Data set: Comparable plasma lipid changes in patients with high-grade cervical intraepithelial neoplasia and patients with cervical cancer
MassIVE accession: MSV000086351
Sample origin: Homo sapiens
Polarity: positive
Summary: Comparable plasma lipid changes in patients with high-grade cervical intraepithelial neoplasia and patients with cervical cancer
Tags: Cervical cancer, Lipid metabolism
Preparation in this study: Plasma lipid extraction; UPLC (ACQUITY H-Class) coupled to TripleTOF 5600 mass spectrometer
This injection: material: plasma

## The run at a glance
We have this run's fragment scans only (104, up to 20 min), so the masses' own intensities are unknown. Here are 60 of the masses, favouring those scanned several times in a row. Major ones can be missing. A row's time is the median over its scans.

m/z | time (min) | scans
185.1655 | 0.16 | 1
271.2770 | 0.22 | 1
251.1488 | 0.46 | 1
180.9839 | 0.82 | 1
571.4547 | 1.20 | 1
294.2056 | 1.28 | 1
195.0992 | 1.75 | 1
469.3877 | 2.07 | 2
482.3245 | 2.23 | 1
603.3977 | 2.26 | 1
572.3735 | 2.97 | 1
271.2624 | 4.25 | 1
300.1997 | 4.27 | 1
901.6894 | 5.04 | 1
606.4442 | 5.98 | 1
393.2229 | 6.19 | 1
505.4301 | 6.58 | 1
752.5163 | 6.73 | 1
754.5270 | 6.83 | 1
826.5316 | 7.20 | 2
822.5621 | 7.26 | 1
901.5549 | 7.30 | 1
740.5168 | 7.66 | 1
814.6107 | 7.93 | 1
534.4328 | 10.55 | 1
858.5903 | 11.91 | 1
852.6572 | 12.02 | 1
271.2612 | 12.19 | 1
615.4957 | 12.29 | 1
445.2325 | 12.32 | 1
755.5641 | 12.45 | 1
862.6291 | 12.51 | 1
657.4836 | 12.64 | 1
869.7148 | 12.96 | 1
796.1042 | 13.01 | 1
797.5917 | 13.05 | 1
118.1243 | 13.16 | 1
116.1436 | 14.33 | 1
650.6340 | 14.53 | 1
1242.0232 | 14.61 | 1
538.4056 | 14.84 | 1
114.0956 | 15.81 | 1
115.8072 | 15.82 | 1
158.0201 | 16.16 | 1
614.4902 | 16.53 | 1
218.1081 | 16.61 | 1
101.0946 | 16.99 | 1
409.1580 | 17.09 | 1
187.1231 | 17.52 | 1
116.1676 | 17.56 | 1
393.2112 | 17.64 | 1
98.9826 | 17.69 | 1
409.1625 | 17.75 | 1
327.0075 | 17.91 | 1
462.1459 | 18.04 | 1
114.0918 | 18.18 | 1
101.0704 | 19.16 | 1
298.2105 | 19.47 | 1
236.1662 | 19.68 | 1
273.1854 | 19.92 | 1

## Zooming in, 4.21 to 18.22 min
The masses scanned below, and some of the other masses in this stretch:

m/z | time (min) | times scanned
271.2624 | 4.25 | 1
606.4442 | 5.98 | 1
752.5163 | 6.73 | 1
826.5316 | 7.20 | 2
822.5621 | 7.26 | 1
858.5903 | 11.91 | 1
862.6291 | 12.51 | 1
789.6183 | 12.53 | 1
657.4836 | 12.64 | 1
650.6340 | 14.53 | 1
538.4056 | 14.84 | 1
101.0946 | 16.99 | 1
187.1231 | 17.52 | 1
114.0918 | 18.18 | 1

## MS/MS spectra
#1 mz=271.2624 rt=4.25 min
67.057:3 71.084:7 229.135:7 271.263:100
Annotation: Ion formula probably C17H35O2+.

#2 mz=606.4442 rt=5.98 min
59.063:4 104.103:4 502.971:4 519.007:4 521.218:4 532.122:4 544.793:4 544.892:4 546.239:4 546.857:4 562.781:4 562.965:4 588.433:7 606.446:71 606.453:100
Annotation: Ion formula probably C32H65NO7P+. A better scan would help confirm this.

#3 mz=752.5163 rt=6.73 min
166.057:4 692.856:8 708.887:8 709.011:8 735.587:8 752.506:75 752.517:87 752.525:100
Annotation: Ion formula probably C42H75NO8P+. A better scan would help confirm this.

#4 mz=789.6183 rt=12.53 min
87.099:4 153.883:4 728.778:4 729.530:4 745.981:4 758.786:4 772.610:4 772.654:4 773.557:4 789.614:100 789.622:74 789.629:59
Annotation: Ion formula probably C44H87NO8P+. The selected precursor is its M+1 isotope peak.

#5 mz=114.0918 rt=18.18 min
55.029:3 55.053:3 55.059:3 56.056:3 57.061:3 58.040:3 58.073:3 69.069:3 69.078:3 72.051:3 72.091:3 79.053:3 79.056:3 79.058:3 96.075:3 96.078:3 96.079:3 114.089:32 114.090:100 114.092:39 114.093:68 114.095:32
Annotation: C6H12NO+; most likely C6H11NO as [M+H]+. No structure assigned.

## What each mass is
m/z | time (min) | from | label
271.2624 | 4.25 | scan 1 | tentatively C17H35O2+
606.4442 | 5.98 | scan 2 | tentatively C32H65NO7P+
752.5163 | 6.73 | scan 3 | tentatively C42H75NO8P+
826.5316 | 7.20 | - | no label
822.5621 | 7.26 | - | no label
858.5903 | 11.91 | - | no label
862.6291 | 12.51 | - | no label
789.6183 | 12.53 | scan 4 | perhaps an isotope peak of C44H87NO8P+
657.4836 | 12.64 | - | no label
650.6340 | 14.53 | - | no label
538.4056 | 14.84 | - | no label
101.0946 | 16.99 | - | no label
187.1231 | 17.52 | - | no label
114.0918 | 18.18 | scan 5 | probably C6H11NO [M+H]+